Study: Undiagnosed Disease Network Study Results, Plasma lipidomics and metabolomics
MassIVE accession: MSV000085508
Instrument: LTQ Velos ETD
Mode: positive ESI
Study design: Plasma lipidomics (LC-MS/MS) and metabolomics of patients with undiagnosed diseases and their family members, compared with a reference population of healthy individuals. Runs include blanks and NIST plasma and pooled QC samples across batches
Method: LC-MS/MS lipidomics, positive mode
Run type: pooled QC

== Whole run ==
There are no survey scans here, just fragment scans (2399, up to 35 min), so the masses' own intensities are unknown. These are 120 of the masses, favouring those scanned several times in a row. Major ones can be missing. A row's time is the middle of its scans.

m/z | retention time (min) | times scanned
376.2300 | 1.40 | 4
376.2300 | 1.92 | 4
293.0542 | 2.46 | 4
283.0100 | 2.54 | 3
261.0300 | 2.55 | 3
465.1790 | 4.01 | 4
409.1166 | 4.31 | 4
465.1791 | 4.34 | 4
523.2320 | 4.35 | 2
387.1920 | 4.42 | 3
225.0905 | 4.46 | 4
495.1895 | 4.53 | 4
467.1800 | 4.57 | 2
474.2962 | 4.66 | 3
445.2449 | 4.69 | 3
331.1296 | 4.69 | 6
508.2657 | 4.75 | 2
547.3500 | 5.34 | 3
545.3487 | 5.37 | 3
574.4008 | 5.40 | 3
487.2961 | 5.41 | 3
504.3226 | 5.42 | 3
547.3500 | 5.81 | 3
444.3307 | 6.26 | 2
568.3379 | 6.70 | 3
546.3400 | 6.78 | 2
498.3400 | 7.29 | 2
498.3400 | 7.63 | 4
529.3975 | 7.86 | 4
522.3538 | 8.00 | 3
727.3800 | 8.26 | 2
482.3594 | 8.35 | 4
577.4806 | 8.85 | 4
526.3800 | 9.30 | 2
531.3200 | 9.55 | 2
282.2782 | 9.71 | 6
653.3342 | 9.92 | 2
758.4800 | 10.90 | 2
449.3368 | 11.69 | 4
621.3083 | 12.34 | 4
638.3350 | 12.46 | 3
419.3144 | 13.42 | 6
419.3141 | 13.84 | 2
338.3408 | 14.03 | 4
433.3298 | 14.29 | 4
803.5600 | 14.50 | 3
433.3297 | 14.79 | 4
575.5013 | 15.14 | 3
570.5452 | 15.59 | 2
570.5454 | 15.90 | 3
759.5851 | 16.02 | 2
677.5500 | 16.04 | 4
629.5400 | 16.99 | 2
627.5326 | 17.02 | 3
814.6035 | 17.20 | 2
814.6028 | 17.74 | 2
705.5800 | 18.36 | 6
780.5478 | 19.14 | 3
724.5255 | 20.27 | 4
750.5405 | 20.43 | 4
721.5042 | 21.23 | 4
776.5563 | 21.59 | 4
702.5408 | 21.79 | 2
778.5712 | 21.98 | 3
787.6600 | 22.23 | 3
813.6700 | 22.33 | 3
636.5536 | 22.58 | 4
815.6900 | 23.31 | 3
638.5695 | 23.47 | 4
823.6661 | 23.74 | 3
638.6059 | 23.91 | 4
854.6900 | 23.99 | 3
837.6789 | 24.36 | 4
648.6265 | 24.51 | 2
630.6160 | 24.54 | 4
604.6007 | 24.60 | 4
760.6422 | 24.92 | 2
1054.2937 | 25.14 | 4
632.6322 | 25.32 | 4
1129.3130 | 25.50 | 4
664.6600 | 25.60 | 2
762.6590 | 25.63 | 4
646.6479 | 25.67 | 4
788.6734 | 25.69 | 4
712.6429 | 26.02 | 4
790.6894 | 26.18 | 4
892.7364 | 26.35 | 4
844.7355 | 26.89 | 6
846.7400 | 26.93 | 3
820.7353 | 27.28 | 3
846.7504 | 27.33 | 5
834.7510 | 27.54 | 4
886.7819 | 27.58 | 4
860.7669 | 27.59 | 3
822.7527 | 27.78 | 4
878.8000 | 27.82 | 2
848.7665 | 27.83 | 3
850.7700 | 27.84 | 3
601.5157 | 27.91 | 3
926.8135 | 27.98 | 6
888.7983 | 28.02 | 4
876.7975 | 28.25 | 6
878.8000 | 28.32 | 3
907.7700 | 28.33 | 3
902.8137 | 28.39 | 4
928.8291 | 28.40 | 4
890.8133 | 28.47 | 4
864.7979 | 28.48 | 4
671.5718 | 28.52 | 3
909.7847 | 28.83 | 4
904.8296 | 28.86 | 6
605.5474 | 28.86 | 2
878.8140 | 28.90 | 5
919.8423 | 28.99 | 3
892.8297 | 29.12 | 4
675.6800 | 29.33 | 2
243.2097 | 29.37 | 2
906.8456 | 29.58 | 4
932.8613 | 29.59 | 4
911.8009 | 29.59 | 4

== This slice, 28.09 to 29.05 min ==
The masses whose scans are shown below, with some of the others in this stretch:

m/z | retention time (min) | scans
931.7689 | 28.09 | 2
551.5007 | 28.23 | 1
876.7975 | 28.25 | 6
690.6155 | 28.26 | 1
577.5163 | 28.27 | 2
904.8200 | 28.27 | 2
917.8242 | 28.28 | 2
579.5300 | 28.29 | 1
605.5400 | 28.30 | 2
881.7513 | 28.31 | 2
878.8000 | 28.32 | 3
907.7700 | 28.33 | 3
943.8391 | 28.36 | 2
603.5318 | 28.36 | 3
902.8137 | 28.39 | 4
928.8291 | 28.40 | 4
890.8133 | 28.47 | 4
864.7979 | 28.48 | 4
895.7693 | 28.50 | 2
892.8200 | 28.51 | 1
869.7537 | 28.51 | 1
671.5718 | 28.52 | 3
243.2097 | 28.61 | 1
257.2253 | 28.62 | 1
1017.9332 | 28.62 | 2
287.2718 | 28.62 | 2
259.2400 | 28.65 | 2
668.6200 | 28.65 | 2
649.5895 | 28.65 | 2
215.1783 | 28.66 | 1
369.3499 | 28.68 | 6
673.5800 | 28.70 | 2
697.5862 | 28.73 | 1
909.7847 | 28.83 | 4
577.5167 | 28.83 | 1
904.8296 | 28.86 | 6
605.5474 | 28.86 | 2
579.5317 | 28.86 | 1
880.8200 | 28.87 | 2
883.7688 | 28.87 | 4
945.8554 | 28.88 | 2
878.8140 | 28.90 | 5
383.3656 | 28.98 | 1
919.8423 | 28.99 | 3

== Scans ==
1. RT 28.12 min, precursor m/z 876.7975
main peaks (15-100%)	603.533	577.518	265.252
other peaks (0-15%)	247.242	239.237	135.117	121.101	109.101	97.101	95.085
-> [M+NH4]+ of TG 52:2, C55H102O6 (rule-based lipid annotation). Only the total of carbons and double bonds is known.

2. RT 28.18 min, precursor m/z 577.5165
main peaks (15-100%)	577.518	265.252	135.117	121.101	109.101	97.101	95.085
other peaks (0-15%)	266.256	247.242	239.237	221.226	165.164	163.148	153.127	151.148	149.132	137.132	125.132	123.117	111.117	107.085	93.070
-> Ion formula C37H69O4+; adduct and structure open. Confidence 1.00. Likely class: Glycerolipids.

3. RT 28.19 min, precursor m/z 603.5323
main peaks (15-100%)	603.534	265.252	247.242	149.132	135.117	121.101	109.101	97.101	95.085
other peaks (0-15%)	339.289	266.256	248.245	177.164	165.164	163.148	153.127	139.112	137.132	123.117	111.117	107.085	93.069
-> Ion formula C39H71O4+; adduct and structure open. Confidence 1.00. Likely class: Glycerolipids.

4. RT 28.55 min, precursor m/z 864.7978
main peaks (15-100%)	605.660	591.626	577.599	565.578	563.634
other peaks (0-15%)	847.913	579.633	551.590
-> Ion formula C54H106NO6+; adduct and structure open. A better scan would help confirm this.

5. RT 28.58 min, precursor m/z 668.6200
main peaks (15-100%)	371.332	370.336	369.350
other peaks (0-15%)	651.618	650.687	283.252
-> Ion formula probably C41H82NO5+. A better scan would help confirm this. Much of the strong signal is not assigned to this ion.

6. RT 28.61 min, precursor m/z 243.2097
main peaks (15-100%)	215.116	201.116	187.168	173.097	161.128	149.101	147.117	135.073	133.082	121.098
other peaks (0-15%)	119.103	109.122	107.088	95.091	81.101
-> Ion formula C18H27+; adduct and structure open. A better scan would help confirm this. Much of the strong signal is not assigned to this ion.

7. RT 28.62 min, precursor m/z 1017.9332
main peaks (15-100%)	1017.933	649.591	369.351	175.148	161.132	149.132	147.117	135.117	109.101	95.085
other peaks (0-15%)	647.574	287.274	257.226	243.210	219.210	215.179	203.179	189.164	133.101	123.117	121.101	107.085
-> Small ions: 161.132 C12H17+, 149.132 C11H17+, 147.117 C11H15+, 135.117 C10H15+, 109.101 C8H13+. No formula scored well. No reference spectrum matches.

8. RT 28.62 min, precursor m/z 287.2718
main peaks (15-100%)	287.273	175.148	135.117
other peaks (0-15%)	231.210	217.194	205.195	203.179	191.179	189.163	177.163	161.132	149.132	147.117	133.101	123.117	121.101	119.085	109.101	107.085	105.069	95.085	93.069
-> Ion formula C21H35+; adduct and structure open. Confidence 0.99.

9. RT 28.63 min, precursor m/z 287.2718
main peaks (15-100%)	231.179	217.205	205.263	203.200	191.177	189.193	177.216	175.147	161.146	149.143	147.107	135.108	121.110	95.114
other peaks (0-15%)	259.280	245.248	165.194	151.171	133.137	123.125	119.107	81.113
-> Ion formula C21H35+; adduct and structure open. A better scan would help confirm this. Much of the strong signal is not assigned to this ion.

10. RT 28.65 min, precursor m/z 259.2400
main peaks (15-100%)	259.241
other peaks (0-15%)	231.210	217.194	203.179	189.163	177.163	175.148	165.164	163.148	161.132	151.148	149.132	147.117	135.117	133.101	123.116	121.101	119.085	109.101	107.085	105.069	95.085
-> Fragments: 203.179 C15H23+, 161.132 C12H17+, 147.117 C11H15+, 133.101 C10H13+. Ion formula C19H31+; adduct and structure open. Confidence 0.95.

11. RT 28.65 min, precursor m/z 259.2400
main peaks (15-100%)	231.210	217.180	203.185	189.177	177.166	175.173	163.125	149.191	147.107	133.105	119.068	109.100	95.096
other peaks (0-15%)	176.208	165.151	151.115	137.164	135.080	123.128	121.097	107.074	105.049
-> Ion formula C19H31+; adduct and structure open. A better scan would help confirm this. Much of the strong signal is not assigned to this ion.

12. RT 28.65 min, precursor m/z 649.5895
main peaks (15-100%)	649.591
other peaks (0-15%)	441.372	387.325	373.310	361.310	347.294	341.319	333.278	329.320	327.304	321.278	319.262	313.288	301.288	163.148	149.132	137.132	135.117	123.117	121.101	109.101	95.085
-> Ion formula probably C45H77O2+. Confidence 0.77.

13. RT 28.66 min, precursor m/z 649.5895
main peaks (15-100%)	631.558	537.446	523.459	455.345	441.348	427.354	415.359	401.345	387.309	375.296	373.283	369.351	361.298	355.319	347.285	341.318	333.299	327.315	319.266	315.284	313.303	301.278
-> Ion formula probably C45H77O2+. A better scan would help confirm this. Much of the strong signal is not assigned to this ion.

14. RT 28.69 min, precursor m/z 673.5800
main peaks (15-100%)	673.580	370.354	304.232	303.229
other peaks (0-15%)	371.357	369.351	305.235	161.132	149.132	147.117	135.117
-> Small ions: 161.132 C12H17+, 147.117 C11H15+. No formula scored well. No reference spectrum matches.

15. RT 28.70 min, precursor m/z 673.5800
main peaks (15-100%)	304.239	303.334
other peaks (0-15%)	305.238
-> Ion formula probably C45H76NaO2+. What was isolated is the M+2 isotope of that ion.

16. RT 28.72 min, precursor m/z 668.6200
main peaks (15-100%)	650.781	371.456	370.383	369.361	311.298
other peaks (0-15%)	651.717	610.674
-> Ion formula probably C41H82NO5+. A better scan would help confirm this.

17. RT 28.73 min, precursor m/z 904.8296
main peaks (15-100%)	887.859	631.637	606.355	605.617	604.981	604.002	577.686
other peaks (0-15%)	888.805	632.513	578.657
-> Ion formula probably C57H110NO6+.

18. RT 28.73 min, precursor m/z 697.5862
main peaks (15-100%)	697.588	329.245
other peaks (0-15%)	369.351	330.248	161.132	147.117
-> Assigned product ions: 369.351 C27H45+, 329.245 C20H34NaO2+. C47H78NaO2+; most likely C47H78O2 as [M+Na]+. No structure assigned. Confidence 0.95. Likely class: Steroids and steroid derivatives.

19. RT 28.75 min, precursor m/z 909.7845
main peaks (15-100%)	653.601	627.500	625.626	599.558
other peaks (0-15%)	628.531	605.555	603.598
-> Ion formula C57H106NaO6+; adduct and structure open. A better scan would help confirm this.

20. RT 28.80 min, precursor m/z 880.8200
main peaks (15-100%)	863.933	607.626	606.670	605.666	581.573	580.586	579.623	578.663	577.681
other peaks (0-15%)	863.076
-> Ion formula probably C55H108NO6+. What was isolated is the M+2 isotope of that ion.

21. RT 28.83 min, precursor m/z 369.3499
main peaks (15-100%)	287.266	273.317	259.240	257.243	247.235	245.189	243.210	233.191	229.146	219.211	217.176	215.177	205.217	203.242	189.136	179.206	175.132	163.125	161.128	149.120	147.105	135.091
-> Assigned ions: 259.240 C19H31+, 243.210 C18H27+, 219.211 C16H27+. Ion formula probably C27H45+. Much of the strong signal is not assigned to this ion.

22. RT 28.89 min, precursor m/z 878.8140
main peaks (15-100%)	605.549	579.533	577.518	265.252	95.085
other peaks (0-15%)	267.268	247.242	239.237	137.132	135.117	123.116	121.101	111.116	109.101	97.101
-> Fragment formulas: 605.549 C39H73O4+, 579.533 C37H71O4+. Lipid: TG 52:1 (C55H104O6, [M+NH4]+).

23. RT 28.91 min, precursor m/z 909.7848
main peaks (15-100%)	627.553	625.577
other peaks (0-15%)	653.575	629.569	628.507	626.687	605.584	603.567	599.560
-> C57H106NaO6+; most likely C57H106O6 as [M+Na]+. No structure assigned. Confidence 0.89. Likely class: Glycerolipids. A better scan would help confirm this.

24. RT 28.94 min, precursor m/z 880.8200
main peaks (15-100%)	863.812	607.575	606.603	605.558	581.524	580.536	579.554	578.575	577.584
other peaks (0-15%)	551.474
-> Ion formula probably C55H108NO6+. What was isolated is the M+2 isotope of that ion.

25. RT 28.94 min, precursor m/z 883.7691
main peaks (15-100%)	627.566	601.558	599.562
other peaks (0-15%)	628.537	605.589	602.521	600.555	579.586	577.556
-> Comes out with scan 22, and the two masses fit one molecule, C55H104O6, as [M+NH4]+ there and [M+Na]+ here. The ion is then C55H104NaO6+.

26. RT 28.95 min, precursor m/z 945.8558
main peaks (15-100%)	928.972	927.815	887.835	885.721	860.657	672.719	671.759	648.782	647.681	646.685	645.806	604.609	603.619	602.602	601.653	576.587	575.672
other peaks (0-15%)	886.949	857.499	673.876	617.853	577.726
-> Ion formula probably C59H113N2O6+. This ion alone may not settle the call.

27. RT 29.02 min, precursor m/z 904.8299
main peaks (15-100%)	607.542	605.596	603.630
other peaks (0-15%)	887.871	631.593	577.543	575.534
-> Comes out with scan 23, and together they fit one molecule, C57H106O6, as [M+Na]+ there and [M+NH4]+ here. The ion is then C57H110NO6+.

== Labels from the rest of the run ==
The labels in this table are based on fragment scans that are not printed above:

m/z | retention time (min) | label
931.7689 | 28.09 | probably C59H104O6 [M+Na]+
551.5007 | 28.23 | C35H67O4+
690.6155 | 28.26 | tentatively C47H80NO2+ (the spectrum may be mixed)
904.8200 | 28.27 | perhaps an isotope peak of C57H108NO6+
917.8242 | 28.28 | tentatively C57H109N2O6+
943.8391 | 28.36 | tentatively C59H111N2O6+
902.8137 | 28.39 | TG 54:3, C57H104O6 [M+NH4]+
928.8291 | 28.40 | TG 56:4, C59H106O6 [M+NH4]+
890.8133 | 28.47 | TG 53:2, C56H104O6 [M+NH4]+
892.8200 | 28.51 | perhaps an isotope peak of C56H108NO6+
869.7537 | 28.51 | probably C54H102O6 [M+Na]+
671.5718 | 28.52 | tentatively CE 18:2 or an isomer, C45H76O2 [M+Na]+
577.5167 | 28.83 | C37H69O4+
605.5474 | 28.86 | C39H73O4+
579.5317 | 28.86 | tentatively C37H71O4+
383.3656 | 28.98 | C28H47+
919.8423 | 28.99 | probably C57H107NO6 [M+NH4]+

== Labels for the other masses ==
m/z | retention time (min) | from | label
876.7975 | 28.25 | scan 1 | TG 52:2, C55H102O6 [M+NH4]+
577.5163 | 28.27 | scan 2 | C37H69O4+
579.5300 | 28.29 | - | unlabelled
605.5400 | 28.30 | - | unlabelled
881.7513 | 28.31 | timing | probably [M+Na]+ of the molecule that gives 876.7975 (TG 52:2)
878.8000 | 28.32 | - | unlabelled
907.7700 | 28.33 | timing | probably [M+Na]+ of the molecule that gives 902.8137 (TG 54:3)
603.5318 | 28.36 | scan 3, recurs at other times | C39H71O4+ (perhaps background, or a peak's tail)
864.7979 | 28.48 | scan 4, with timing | probably [M+NH4]+ of the molecule that gives 869.7537 (C54H102O6)
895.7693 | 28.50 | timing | probably [M+Na]+ of the molecule that gives 890.8133 (TG 53:2)
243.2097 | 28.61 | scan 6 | probably C18H27+ (the spectrum may be mixed)
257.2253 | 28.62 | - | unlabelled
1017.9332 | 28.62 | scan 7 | unlabelled
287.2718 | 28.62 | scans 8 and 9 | C21H35+
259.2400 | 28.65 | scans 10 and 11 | C19H31+
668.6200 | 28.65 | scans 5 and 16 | tentatively C41H82NO5+ (the spectrum may be mixed)
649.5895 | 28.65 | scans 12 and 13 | tentatively C45H77O2+
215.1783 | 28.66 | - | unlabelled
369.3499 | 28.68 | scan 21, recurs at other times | tentatively C27H45+ (the spectrum may be mixed) (perhaps background, or a peak's tail)
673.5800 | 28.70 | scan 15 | perhaps an isotope peak of C45H76NaO2+
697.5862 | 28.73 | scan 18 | probably C47H78O2 [M+Na]+
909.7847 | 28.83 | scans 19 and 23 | probably C57H106O6 [M+Na]+
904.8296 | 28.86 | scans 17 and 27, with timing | probably [M+NH4]+ of the molecule that gives 909.7847 (C57H106O6)
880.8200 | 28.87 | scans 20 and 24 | perhaps an isotope peak of C55H108NO6+
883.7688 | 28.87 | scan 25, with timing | probably [M+Na]+ of the molecule that gives 878.8140 (TG 52:1)
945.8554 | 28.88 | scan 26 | tentatively C59H113N2O6+
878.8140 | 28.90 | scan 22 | TG 52:1, C55H104O6 [M+NH4]+

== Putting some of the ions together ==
- At 28.25 min, 2 masses probably come from one molecule, TG 52:2 (C55H102O6): 876.7975 [M+NH4]+ and 881.7513 [M+Na]+.
- At 28.39 min, 2 masses probably come from one molecule, TG 54:3 (C57H104O6): 902.8137 [M+NH4]+ and 907.7700 [M+Na]+.
- At 28.47 min, 2 masses probably come from one molecule, TG 53:2 (C56H104O6): 890.8133 [M+NH4]+ and 895.7693 [M+Na]+.
- At 28.51 min, 2 masses probably come from one molecule, C54H102O6: 869.7537 [M+Na]+ and 864.7979 [M+NH4]+.
- At 28.83 min, 2 masses probably come from one molecule, C57H106O6: 909.7847 [M+Na]+ and 904.8296 [M+NH4]+.
- At 28.90 min, 2 masses probably come from one molecule, TG 52:1 (C55H104O6): 878.8140 [M+NH4]+ and 883.7688 [M+Na]+.